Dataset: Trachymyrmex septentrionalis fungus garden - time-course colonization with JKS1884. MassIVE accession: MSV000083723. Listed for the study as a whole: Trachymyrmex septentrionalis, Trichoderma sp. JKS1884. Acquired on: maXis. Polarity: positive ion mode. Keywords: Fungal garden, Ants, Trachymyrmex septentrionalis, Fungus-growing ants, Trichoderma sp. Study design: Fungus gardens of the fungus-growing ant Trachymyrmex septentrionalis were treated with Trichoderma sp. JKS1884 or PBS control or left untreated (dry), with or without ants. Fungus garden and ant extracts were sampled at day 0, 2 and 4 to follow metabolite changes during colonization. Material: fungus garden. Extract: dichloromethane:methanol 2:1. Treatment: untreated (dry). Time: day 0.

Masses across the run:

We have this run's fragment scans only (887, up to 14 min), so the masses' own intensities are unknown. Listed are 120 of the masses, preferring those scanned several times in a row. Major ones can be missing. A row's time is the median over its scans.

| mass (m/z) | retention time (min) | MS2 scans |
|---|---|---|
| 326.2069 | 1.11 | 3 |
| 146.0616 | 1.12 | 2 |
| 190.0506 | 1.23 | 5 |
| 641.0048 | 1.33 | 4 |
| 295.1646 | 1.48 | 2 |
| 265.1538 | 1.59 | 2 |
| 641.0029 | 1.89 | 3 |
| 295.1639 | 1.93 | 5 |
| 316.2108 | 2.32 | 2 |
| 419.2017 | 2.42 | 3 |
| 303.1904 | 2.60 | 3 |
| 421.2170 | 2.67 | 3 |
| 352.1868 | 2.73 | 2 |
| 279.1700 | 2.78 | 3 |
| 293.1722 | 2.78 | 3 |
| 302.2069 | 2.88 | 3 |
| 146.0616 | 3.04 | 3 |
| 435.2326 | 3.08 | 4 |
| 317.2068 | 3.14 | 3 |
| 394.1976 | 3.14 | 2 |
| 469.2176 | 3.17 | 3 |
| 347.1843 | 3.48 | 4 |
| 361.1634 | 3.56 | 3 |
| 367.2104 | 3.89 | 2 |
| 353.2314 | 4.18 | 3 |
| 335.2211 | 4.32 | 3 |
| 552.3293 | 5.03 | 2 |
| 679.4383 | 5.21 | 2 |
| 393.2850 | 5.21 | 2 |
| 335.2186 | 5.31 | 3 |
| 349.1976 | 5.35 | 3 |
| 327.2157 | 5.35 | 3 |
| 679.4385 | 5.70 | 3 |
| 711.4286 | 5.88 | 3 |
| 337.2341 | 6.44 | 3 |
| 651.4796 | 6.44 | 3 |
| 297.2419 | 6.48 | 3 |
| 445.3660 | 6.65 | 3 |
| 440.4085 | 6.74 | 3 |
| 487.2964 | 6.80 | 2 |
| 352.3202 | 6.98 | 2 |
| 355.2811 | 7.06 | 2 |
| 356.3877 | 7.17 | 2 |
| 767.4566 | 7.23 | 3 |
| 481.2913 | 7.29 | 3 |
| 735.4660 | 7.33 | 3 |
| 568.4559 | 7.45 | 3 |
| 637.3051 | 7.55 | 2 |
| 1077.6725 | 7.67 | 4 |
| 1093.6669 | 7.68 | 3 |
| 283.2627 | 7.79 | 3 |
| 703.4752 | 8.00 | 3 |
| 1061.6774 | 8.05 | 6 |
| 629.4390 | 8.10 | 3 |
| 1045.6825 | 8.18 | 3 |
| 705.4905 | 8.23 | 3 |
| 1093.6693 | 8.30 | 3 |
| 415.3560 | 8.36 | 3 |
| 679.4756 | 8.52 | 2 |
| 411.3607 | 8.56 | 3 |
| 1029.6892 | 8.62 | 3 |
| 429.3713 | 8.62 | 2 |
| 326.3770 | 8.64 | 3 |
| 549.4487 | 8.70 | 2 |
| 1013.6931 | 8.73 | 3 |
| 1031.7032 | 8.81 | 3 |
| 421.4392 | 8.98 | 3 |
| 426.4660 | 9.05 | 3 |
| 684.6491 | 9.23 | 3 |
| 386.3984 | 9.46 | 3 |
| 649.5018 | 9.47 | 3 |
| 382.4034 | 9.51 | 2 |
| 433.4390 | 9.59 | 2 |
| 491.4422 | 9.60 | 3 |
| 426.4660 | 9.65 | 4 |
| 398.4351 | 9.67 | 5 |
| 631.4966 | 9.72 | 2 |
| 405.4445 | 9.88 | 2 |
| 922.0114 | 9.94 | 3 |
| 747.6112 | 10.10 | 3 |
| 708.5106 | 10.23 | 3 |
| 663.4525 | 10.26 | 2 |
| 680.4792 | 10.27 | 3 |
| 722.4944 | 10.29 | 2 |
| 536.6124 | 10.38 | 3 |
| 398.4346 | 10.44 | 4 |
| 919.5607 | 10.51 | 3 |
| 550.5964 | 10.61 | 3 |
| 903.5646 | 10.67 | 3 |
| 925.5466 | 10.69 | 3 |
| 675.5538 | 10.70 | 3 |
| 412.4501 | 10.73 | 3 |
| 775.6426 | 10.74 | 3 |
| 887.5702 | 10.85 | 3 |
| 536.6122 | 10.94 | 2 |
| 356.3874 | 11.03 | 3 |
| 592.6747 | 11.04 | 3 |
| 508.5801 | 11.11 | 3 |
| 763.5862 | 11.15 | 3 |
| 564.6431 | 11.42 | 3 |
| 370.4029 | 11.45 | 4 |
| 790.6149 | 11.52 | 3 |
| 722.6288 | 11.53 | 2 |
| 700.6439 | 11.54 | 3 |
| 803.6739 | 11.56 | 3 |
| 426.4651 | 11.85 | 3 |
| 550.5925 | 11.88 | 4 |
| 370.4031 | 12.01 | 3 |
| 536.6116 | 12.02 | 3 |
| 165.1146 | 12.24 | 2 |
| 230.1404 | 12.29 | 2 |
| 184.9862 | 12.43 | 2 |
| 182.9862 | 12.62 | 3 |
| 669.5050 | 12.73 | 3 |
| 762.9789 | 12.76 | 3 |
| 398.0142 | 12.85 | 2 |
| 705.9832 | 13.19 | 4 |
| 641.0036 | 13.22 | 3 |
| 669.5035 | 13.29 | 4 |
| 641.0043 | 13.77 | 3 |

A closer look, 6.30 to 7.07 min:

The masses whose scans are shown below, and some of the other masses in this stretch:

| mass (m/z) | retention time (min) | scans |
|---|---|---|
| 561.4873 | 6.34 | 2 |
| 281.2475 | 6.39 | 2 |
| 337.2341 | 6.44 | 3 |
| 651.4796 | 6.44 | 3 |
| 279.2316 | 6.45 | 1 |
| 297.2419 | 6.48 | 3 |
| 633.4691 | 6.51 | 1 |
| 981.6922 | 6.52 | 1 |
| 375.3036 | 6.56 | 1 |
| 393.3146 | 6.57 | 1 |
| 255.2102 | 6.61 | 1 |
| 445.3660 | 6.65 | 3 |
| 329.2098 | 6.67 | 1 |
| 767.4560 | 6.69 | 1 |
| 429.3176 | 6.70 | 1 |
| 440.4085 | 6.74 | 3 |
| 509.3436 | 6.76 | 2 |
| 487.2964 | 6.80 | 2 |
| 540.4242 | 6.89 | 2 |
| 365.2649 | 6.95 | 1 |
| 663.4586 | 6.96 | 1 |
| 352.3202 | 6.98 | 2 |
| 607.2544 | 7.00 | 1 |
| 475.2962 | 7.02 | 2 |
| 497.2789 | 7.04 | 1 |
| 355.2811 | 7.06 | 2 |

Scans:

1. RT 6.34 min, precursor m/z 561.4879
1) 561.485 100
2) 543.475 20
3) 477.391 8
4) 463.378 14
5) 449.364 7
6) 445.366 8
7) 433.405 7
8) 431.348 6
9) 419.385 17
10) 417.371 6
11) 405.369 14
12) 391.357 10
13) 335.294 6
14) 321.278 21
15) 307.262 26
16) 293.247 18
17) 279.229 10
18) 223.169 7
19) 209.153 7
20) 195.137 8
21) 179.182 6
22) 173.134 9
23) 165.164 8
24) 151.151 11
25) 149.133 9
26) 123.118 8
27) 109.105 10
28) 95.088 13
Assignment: Low-mass fragments fit 173.134 C13H17+, 165.164 C12H21+, 149.133 C11H17+, 123.118 C9H15+. No confident formula. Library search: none.

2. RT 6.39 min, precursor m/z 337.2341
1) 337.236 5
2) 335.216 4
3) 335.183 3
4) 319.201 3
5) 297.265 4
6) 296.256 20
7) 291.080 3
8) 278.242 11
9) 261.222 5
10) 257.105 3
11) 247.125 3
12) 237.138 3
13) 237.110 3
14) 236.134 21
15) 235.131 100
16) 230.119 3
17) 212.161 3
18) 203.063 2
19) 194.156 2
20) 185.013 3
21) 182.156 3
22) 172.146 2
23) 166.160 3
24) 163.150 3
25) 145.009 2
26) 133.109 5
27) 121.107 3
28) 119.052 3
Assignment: Ion formula probably C18H34NaO4+.
Peak assignments:
- 235.131 = C12H20NaO3+
- 337.236 = precursor
Possible structures for C18H34O4 [M+Na]+ (probability):
- 0.10 Dibutyl sebacate, CCCCOC(=O)CCCCCCCCC(=O)OCCCC
- 0.90 other

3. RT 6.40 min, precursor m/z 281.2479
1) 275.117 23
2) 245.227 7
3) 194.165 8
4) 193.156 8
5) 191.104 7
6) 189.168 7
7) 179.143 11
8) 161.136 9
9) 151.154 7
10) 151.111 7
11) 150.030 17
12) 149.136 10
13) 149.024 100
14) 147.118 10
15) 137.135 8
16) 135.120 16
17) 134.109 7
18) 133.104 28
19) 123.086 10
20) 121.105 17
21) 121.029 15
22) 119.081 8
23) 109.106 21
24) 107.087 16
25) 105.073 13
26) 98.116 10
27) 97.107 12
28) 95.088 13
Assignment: Ion formula probably C18H33O2+. Much of the strong signal is not assigned to this ion.

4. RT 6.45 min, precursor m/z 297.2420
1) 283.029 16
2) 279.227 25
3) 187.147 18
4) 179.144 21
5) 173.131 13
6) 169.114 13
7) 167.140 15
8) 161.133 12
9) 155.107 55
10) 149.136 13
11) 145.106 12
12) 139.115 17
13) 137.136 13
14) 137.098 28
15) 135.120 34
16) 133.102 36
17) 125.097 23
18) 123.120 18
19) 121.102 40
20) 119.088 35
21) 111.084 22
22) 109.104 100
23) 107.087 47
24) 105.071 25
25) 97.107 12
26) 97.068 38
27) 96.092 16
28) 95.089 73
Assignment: The ion is C18H33O3+. Much of the strong signal is not assigned to this ion.

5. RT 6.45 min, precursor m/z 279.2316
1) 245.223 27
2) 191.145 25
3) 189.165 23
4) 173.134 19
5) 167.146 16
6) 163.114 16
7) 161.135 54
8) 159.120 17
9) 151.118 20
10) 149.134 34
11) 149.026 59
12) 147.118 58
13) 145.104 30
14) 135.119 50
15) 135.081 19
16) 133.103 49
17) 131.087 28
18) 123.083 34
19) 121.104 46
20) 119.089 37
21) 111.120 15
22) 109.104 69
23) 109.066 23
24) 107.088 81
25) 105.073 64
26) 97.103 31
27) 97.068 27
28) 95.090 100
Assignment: The ion is C18H31O2+. Much of the strong signal is not assigned to this ion.

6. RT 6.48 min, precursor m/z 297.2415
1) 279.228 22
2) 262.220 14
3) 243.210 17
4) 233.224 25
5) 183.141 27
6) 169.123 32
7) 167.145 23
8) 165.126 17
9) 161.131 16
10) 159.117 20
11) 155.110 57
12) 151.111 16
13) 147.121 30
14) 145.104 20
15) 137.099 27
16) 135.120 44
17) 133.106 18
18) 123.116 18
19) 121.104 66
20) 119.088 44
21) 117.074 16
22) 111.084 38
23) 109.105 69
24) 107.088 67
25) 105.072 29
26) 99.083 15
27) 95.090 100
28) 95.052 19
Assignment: The ion is C18H33O3+. A better scan would help confirm this. Much of the strong signal is not assigned to this ion.

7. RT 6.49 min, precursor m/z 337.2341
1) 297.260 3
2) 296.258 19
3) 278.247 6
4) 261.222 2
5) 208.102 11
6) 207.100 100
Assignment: Ion formula probably C18H34NaO4+. A better scan would help confirm this.
Peak assignments:
- 207.100 = C10H16NaO3+

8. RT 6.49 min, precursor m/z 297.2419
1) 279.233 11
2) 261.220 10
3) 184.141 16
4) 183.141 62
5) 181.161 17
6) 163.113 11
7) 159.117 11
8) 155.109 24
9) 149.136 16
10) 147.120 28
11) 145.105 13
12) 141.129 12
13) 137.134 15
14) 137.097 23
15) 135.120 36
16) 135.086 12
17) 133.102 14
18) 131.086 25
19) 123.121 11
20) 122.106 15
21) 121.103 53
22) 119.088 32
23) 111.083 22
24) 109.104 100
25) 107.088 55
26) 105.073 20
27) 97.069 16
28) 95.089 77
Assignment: The ion is C18H33O3+. A better scan would help confirm this. Much of the strong signal is not assigned to this ion.

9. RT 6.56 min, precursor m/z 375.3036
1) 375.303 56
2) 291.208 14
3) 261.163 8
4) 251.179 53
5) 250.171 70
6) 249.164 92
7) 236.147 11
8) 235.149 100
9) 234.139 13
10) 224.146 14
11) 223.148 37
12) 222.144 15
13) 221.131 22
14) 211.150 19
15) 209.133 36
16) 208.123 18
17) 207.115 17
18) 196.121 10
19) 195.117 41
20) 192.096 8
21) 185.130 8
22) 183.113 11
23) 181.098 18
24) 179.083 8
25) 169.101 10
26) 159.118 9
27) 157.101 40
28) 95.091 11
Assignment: Low-mass fragments fit 159.118 C12H15+, 157.101 C12H13+. Tentative formulas, best first: C20H43N2O2S+ 0.32. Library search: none.

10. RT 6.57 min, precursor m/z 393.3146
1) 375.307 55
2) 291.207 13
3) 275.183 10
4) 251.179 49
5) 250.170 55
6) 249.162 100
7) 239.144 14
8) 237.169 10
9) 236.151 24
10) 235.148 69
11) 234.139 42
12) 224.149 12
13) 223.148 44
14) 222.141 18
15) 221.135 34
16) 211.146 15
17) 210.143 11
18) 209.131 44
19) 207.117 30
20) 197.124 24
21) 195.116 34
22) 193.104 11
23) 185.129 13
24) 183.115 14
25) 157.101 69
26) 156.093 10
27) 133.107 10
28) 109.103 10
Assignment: Ion formula probably C28H41O+. The call may need more than this one scan.

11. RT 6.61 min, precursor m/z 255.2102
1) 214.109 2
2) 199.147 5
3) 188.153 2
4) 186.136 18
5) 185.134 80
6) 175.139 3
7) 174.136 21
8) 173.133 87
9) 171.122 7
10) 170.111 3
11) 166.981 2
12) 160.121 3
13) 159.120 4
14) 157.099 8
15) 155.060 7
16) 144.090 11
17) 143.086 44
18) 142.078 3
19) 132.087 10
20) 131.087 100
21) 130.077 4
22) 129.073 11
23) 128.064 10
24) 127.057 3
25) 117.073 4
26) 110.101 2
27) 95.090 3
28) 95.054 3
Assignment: Ion formula probably C19H27+. Possibly formed in the source.
Peak assignments:
- 143.086 = C11H11+
- 173.133 = C13H17+ loss of C6H10
- 185.134 = C14H17+ loss of C5H10

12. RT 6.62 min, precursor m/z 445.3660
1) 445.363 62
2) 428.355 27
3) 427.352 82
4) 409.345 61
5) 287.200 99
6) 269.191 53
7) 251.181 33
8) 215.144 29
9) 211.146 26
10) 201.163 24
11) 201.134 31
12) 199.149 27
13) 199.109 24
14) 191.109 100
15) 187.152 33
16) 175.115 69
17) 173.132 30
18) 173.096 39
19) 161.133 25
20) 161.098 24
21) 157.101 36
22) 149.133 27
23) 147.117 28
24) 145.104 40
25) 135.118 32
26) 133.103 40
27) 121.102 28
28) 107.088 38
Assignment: Low-mass fragments fit 161.133 C12H17+, 157.101 C12H13+, 149.133 C11H17+, 147.117 C11H15+, 135.118 C10H15+, 121.102 C9H13+. No confident formula. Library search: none.

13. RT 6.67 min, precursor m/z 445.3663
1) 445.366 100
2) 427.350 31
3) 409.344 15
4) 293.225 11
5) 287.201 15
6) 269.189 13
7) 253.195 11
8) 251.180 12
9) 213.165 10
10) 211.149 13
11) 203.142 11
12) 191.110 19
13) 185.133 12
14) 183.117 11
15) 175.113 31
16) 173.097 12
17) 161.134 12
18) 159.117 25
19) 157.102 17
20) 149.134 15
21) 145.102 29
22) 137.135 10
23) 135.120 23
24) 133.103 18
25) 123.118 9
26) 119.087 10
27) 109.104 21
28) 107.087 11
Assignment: Low-mass fragments fit 161.134 C12H17+, 157.102 C12H13+, 149.134 C11H17+, 145.102 C11H13+, 133.103 C10H13+, 123.118 C9H15+, 119.087 C9H11+. No confident formula. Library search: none.

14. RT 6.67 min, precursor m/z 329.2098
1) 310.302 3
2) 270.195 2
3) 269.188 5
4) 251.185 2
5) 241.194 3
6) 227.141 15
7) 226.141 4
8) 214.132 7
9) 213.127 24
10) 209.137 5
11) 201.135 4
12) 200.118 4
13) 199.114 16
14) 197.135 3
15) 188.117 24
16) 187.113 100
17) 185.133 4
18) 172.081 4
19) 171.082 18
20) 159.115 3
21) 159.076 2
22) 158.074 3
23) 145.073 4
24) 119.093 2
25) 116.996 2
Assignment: C21H29O3+; most likely C21H28O3 as [M+H]+. No structure assigned. A better scan would help confirm this.
Peak assignments:
- 171.082 = C12H11O+
- 187.113 = C13H15O+
- 199.114 = C14H15O+
Possible structures (probability):
- 0.27 methyl 7-oxodehydroabietate, COC(=O)C1(C)CCCC2(C)c3ccc(C(C)C)cc3C(=O)CC12 as [M+H]+
- 0.03 COC(=O)C1(C)CCCC2(C)c3cc(OC)c(C(C)O)cc3CCC12 as [M+H-H2O]+
- 0.03 CCC1(C(=O)O)CCCC2(C)c3ccc(C(C)C)cc3C(=O)CC12 as [M+H]+
- 0.67 other

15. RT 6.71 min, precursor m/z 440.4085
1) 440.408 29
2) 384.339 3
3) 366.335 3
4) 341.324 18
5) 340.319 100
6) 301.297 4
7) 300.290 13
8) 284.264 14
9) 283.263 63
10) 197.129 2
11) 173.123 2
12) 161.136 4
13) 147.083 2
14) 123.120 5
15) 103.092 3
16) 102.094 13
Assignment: The ion is C27H54NO3+. A better scan would help confirm this.

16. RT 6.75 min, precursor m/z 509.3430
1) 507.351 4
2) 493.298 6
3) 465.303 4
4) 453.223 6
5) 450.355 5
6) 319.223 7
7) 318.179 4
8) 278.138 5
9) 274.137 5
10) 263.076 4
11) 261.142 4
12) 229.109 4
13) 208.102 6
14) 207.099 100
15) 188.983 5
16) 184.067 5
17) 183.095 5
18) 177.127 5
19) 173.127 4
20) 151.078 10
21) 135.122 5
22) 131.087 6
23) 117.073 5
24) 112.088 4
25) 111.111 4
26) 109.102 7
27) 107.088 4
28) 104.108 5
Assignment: Low-mass fragments fit 109.102 C8H13+, 104.108 C5H14NO+. No confident formula. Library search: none.

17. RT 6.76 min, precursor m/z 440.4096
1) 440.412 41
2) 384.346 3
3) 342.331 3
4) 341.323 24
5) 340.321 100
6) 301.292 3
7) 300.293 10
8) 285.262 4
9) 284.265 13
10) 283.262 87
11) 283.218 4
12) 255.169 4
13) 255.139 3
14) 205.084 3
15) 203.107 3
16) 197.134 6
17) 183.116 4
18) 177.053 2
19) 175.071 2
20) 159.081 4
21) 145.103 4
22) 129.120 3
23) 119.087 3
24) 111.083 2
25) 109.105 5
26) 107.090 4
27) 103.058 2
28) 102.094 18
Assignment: The ion is C27H54NO3+. A better scan would help confirm this.

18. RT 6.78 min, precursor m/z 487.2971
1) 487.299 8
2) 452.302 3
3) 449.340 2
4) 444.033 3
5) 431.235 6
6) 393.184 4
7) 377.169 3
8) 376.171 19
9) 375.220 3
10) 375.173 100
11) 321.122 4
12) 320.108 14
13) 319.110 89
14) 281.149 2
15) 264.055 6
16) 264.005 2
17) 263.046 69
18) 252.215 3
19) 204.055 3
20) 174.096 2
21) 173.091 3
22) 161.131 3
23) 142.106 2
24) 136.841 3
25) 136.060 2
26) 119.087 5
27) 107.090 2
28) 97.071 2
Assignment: Tentatively CC(C)(C)c1cc2c(c(C(C)(C)C)c1)OP(=O)(O)Oc1c(cc(C(C)(C)C)cc1C(C)(C)C)C2 (C29H43O4P, [M+H]+). A better scan would help confirm this.
Peak assignments:
- 119.087 = C9H11+
- 319.110 = C17H20O4P+
- 375.173 = C21H28O4P+
- 431.235 = C25H36O4P+ loss of C4H8
- 487.299 = precursor
Possible structures for C29H43O4P [M+H]+ (probability):
- 0.53 CC(C)(C)c1cc2c(c(C(C)(C)C)c1)OP(=O)(O)Oc1c(cc(C(C)(C)C)cc1C(C)(C)C)C2
- 0.47 other

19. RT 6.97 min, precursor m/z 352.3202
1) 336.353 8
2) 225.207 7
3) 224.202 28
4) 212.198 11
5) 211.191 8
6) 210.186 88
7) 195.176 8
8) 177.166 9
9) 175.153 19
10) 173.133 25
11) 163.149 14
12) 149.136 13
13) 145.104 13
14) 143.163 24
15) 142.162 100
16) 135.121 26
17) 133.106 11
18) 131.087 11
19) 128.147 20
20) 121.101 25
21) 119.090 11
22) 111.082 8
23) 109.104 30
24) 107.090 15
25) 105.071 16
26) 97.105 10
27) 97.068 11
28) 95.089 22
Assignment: Ion formula probably C22H42NO2+. The call may need more than this one scan. Much of the strong signal is not assigned to this ion.

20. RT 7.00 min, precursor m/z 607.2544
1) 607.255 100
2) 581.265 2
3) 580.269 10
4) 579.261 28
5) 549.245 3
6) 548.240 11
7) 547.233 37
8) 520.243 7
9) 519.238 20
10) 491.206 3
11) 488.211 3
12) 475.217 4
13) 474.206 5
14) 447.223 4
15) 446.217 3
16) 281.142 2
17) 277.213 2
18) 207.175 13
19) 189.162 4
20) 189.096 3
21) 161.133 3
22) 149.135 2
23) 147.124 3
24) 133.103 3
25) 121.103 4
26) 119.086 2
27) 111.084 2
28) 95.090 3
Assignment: Mass differences fit CO to 579.261, C5H8O4 to 475.217. Low-mass fragments fit 161.133 C12H17+, 147.124 C5H15N4O+, 133.103 C10H13+, 119.086 C9H11+. No confident formula. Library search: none.

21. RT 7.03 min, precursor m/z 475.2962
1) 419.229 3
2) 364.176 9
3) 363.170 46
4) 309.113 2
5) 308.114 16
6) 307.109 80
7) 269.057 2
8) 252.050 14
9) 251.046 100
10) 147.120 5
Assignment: Ion formula probably C28H44O4P+. The call may need more than this one scan.

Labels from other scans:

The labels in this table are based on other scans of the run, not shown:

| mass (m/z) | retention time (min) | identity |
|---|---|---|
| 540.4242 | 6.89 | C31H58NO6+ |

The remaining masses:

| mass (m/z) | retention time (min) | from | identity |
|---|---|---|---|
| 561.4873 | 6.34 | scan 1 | unassigned |
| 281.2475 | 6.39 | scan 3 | tentatively C18H33O2+ (the spectrum may be mixed) |
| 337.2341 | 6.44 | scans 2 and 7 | tentatively C18H34NaO4+ |
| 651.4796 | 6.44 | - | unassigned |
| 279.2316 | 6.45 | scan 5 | probably C18H31O2+ (the spectrum may be mixed) |
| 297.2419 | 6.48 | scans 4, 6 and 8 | probably C18H33O3+ (the spectrum may be mixed) |
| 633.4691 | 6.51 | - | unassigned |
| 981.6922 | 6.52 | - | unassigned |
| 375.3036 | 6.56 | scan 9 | unassigned |
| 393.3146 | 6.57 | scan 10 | tentatively C28H41O+ |
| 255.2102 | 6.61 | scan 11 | tentatively C19H27+ |
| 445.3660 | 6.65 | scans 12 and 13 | unassigned |
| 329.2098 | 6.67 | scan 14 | probably C21H28O3 [M+H]+ |
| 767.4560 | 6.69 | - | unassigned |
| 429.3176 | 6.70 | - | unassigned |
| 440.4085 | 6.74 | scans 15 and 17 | probably C27H54NO3+ |
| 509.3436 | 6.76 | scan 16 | unassigned |
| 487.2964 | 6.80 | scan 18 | tentatively CC(C)(C)c1cc2c(c(C(C)(C)C)c1)OP(=O)(O)Oc1c(cc(C(C)(C)C)cc1C(C)(C)C)C2, C29H43O4P [M+H]+, usually a lab contaminant |
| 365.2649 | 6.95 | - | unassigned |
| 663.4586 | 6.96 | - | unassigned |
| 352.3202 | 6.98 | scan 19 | tentatively C22H42NO2+ (the spectrum may be mixed) |
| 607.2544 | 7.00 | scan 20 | unassigned |
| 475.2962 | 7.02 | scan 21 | tentatively C28H44O4P+ |
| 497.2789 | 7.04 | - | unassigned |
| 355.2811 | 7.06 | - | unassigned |